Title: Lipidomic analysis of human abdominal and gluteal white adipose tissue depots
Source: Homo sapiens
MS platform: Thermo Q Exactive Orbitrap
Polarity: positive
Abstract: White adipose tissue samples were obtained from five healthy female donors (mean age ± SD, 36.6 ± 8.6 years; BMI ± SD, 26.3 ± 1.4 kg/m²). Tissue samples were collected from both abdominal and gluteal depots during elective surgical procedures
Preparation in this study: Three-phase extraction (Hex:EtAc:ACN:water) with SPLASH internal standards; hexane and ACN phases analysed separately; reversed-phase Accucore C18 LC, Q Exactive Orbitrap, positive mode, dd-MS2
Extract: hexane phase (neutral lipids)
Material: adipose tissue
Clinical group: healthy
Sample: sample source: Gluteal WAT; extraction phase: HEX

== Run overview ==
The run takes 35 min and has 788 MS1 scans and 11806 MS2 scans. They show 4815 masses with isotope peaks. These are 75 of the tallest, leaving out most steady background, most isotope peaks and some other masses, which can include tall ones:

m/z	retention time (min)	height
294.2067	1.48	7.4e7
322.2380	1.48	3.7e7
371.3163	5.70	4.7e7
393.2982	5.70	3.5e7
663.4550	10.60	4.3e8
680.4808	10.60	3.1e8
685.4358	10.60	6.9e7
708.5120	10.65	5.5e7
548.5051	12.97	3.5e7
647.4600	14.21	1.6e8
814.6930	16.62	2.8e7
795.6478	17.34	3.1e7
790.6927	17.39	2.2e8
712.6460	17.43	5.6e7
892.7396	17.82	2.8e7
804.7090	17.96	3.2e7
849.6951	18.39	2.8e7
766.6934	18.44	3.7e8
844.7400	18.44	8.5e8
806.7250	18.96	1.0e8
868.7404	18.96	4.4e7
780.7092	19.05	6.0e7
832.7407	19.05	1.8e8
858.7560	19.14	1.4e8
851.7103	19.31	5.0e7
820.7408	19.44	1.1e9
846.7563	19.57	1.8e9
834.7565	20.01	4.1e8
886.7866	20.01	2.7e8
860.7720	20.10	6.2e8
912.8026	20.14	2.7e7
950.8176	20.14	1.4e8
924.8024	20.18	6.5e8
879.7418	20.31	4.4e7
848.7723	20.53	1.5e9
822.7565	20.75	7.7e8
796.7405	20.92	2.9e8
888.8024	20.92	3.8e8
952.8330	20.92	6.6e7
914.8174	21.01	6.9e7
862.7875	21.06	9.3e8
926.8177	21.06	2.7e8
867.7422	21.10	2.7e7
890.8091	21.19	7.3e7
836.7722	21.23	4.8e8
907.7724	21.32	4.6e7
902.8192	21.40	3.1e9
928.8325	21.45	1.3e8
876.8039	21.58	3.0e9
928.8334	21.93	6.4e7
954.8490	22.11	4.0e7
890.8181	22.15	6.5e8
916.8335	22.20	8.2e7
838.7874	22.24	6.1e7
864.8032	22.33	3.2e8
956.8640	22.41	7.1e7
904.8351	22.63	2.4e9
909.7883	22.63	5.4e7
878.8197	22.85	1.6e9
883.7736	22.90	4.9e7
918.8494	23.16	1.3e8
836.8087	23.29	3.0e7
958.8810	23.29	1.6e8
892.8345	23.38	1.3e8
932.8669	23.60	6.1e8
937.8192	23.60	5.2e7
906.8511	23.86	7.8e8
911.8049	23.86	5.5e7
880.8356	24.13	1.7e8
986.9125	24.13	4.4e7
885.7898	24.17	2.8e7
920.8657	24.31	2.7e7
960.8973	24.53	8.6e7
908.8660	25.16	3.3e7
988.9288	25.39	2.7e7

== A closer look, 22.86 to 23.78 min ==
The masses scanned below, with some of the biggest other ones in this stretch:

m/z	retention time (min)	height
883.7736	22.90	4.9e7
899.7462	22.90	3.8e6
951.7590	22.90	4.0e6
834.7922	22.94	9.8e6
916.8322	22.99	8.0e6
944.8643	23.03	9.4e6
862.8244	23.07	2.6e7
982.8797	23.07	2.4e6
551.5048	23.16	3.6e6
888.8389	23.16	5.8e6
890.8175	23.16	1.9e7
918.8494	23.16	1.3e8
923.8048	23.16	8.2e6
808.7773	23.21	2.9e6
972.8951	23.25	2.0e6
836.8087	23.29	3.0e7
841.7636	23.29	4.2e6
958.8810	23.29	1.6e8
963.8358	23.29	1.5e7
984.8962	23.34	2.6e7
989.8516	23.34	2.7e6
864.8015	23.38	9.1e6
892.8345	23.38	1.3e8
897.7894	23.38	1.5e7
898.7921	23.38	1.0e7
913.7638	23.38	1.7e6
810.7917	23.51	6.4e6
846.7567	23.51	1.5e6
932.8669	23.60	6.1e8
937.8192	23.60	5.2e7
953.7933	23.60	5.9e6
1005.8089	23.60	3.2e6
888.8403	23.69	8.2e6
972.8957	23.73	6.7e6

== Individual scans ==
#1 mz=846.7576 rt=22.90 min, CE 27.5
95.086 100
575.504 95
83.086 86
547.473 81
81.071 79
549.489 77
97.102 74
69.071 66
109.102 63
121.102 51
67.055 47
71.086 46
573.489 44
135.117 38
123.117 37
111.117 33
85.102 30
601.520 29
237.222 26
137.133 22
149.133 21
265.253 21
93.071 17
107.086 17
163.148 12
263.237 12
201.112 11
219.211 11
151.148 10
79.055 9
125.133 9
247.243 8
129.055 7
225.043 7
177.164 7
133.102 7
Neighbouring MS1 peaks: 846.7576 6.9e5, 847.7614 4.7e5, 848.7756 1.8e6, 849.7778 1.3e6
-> C53H100NO6+; most likely C53H96O6 as [M+NH4]+. No structure assigned. Estimated probability 0.99.

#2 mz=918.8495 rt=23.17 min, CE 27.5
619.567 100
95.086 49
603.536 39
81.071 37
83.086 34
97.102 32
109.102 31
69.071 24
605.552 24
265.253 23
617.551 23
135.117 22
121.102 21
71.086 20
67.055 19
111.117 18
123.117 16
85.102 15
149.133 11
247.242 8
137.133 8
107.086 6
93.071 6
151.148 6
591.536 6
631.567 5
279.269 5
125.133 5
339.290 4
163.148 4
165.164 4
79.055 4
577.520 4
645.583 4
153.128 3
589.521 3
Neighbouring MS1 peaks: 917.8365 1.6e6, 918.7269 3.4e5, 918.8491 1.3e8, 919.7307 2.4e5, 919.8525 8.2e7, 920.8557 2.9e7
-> Level 3: TG 55:2 | C58H108O6 | [M+NH4]+.

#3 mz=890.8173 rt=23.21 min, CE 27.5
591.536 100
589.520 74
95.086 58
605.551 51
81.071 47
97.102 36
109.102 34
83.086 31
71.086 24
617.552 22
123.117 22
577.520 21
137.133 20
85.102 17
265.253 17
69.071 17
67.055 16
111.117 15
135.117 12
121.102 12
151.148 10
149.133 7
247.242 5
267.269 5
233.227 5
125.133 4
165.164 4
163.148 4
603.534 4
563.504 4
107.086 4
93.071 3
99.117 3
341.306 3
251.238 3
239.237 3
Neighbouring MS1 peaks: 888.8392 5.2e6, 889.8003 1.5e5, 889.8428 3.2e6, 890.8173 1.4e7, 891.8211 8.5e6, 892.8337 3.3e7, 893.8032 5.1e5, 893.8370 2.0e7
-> Fragment formulas: 591.536 C38H71O4+, 589.520 C38H69O4+. Lipid: TG 53:2 (C56H104O6, [M+NH4]+).

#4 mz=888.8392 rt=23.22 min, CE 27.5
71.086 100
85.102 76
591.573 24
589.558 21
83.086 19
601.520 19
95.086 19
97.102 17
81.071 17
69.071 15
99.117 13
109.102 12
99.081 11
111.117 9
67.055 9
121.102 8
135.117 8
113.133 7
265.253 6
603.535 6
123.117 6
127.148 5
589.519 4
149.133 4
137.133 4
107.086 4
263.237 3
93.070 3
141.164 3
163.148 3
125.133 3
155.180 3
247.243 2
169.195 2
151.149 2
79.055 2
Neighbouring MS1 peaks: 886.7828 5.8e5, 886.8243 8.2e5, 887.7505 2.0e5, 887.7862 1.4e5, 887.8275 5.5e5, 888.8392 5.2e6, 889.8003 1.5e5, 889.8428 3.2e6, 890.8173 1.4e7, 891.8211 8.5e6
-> Ion formula probably C57H110NO5+.

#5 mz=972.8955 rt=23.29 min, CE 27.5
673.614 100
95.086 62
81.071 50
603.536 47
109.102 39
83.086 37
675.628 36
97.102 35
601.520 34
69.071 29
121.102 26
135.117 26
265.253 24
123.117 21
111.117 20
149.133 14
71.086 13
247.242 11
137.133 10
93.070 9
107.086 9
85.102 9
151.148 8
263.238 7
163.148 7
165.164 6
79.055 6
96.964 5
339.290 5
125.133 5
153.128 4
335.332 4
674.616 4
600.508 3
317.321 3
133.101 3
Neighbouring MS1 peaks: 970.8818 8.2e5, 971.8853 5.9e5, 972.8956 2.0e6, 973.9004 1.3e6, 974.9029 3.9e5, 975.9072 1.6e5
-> Lipid: TG 59:3 (C62H114O6, [M+NH4]+). Sum composition; the individual chains are not resolved.

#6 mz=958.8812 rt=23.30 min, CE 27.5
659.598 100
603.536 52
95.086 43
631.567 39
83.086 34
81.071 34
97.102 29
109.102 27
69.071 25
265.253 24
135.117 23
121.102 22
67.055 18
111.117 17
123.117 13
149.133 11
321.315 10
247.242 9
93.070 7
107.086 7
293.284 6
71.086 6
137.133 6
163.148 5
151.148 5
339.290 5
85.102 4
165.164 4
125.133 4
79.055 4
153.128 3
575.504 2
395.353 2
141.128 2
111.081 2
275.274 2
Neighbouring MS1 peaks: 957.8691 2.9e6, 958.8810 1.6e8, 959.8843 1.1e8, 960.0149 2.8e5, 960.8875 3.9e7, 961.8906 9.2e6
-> Peaks explained: 659.598 C43H79O4+, 603.536 C39H71O4+. Level 3: TG 58:3 | C61H112O6 | [M+NH4]+.

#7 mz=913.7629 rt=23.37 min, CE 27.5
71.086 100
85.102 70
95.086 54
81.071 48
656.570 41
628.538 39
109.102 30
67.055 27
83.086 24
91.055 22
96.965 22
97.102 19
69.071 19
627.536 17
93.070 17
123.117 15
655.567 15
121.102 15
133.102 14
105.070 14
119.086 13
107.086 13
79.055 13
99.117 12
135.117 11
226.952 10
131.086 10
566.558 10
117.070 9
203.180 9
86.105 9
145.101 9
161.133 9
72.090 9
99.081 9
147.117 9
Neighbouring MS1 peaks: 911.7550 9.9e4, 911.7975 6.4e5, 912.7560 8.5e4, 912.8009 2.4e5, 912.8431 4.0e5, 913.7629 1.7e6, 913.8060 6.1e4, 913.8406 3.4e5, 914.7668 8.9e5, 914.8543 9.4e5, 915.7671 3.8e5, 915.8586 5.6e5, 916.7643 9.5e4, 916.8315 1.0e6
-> Ion formula probably C56H106KO6+.

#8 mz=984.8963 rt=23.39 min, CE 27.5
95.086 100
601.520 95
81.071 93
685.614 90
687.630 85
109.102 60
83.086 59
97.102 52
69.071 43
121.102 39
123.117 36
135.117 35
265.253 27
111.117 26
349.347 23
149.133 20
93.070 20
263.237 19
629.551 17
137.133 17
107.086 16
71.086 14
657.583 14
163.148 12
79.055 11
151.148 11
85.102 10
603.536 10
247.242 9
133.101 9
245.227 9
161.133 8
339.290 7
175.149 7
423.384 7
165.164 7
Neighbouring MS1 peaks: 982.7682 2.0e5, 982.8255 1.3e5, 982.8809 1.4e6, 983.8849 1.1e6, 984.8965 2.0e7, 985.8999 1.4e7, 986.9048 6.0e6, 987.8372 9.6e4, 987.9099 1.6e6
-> [M+NH4]+ of TG 60:4, C63H114O6 (rule-based lipid annotation). Sum composition; the individual chains are not resolved.

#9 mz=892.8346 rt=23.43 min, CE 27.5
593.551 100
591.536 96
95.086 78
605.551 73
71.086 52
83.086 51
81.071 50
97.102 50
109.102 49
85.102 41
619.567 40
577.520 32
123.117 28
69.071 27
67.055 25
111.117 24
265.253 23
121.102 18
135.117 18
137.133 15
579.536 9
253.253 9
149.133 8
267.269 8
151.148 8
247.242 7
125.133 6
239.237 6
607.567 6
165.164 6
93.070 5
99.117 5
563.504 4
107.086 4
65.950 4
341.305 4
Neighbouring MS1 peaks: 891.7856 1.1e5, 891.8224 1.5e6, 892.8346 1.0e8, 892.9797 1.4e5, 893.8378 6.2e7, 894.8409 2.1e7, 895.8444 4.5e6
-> Appears at about the same time as scan 7, and the two masses fit one molecule, C56H106O6, as [M+K]+ there and [M+NH4]+ here. Fragment formulas: 593.551 C38H73O4+, 591.536 C38H71O4+. triacylglycerol; TG 53:1; C56H106O6; [M+NH4]+.

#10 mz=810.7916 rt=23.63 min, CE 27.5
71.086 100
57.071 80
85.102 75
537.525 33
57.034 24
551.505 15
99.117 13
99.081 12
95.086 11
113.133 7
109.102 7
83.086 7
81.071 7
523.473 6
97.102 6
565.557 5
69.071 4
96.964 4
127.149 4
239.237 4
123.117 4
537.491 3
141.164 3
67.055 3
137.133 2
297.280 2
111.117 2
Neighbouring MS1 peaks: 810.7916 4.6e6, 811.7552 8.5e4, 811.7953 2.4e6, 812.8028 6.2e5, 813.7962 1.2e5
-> C51H104NO5+; most likely C51H100O5 as [M+NH4]+. No structure assigned. Estimated probability 0.89.

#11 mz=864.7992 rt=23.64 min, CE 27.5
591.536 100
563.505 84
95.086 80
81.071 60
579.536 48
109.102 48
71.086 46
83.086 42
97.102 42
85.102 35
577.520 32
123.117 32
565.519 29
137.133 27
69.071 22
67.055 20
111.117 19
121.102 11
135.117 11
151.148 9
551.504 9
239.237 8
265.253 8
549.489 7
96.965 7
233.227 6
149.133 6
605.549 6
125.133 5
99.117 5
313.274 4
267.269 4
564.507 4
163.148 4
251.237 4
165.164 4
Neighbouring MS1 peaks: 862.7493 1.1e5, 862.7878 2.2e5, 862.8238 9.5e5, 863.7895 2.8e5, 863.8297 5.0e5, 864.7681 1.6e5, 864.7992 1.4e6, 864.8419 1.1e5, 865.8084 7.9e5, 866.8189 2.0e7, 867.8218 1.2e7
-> Assigned product ions: 591.536 C38H71O4+, 563.505 C36H67O4+. Ion formula probably C54H106NO6+.

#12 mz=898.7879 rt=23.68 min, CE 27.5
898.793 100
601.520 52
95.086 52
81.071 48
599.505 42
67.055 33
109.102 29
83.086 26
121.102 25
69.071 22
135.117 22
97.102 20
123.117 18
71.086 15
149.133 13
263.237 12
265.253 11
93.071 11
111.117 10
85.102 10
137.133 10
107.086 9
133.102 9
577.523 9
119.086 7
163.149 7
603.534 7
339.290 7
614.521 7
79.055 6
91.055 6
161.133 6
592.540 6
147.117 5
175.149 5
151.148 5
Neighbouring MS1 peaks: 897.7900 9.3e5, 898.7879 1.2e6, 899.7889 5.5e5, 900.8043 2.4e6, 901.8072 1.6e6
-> C57H104NO6+; most likely C57H100O6 as [M+NH4]+. No structure assigned. Estimated probability 0.97.

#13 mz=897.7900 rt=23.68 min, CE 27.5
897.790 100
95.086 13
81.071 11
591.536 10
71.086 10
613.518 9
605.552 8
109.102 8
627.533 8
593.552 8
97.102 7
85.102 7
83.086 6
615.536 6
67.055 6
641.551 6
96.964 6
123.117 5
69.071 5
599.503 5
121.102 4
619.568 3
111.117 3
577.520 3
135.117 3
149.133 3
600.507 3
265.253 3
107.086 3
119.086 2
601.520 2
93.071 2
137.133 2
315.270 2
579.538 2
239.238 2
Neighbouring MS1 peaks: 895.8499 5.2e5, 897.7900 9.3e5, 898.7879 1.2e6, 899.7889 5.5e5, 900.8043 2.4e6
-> This mass peaks at the same time as that of scan 9, and the two masses fit one molecule, C56H106O6, as [M+NH4]+ there and [M+Na]+ here. Going by this scan only: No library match. Formula: undetermined. Small ions: 109.102 C8H13+, 97.102 C7H13+, 95.086 C7H11+, 81.071 C6H9+, 71.086 C5H11+.

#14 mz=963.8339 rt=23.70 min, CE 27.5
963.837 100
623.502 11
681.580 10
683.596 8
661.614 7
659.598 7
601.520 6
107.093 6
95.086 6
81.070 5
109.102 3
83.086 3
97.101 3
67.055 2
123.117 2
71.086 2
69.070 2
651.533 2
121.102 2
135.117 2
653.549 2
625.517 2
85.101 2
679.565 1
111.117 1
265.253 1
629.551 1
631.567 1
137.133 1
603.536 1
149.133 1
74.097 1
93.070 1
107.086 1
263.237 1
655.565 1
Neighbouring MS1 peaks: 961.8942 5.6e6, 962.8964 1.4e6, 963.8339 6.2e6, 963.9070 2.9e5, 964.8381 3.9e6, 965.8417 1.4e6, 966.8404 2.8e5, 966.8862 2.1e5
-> This mass peaks at the same time as that of scan 6, and together they fit one molecule, C61H112O6, as [M+NH4]+ there and [M+Na]+ here. The ion is then C61H112NaO6+.

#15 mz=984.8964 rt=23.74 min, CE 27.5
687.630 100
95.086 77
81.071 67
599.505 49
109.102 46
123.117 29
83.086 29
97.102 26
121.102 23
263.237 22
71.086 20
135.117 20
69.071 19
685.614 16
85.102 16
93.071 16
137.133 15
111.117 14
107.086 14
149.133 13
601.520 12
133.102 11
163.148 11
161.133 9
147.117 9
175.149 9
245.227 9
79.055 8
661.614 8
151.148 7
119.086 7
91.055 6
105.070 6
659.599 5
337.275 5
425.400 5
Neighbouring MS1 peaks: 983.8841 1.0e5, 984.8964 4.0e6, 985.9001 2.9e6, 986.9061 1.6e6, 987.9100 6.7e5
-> Level 3: TG 60:4 | C63H114O6 | [M+NH4]+. Sum composition; the individual chains are not resolved.

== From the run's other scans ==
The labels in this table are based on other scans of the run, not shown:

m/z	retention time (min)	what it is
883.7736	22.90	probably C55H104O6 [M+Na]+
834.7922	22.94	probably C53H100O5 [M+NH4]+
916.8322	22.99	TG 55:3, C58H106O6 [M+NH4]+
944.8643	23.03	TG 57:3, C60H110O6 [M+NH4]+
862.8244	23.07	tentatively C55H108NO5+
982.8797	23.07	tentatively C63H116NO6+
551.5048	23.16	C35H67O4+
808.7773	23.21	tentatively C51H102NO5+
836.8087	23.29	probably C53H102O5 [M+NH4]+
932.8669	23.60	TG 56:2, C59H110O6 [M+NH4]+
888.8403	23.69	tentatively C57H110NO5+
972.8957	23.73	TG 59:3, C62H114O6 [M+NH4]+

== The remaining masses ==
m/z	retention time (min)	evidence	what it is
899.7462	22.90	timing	probably [M+K]+ of the molecule that gives 883.7736 (C55H104O6)
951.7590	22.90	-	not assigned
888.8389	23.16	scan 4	tentatively C57H110NO5+
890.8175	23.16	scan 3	TG 53:2, C56H104O6 [M+NH4]+
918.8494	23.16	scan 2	TG 55:2, C58H108O6 [M+NH4]+
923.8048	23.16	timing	probably [M+Na]+ of the molecule that gives 918.8494 (TG 55:2)
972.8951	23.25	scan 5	TG 59:3, C62H114O6 [M+NH4]+
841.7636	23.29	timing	probably [M+Na]+ of the molecule that gives 836.8087 (C53H102O5)
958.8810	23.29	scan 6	TG 58:3, C61H112O6 [M+NH4]+
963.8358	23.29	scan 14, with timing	probably [M+Na]+ of the molecule that gives 958.8810 (TG 58:3)
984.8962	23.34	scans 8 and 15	TG 60:4, C63H114O6 [M+NH4]+
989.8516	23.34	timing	probably [M+Na]+ of the molecule that gives 984.8962 (TG 60:4)
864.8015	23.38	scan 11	tentatively C54H106NO6+
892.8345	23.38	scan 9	TG 53:1, C56H106O6 [M+NH4]+
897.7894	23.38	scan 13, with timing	probably [M+Na]+ of the molecule that gives 892.8345 (TG 53:1)
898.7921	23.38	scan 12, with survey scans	probably an isotope peak of 897.7894, and not the ion that its scan alone suggests
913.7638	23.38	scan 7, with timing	probably [M+K]+ of the molecule that gives 892.8345 (TG 53:1)
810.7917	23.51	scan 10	probably C51H100O5 [M+NH4]+
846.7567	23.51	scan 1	probably C53H96O6 [M+NH4]+
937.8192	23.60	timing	probably [M+Na]+ of the molecule that gives 932.8669 (TG 56:2)
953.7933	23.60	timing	probably [M+K]+ of the molecule that gives 932.8669 (TG 56:2)
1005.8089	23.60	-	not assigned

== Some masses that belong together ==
- At 22.90 min, 2 masses probably come from one molecule, C55H104O6: 883.7736 [M+Na]+ and 899.7462 [M+K]+.
- At 23.16 min, 2 masses probably come from one molecule, TG 55:2 (C58H108O6): 918.8494 [M+NH4]+ and 923.8048 [M+Na]+.
- At 23.29 min, 2 masses probably come from one molecule, TG 58:3 (C61H112O6): 958.8810 [M+NH4]+ and 963.8358 [M+Na]+.
- At 23.29 min, 2 masses probably come from one molecule, C53H102O5: 836.8087 [M+NH4]+ and 841.7636 [M+Na]+.
- At 23.34 min, 2 masses probably come from one molecule, TG 60:4 (C63H114O6): 984.8962 [M+NH4]+ and 989.8516 [M+Na]+.
- At 23.38 min, 3 masses probably come from one molecule, TG 53:1 (C56H106O6): 892.8345 [M+NH4]+, 897.7894 [M+Na]+ and 913.7638 [M+K]+.
- At 23.60 min, 3 masses probably come from one molecule, TG 56:2 (C59H110O6): 932.8669 [M+NH4]+, 937.8192 [M+Na]+ and 953.7933 [M+K]+.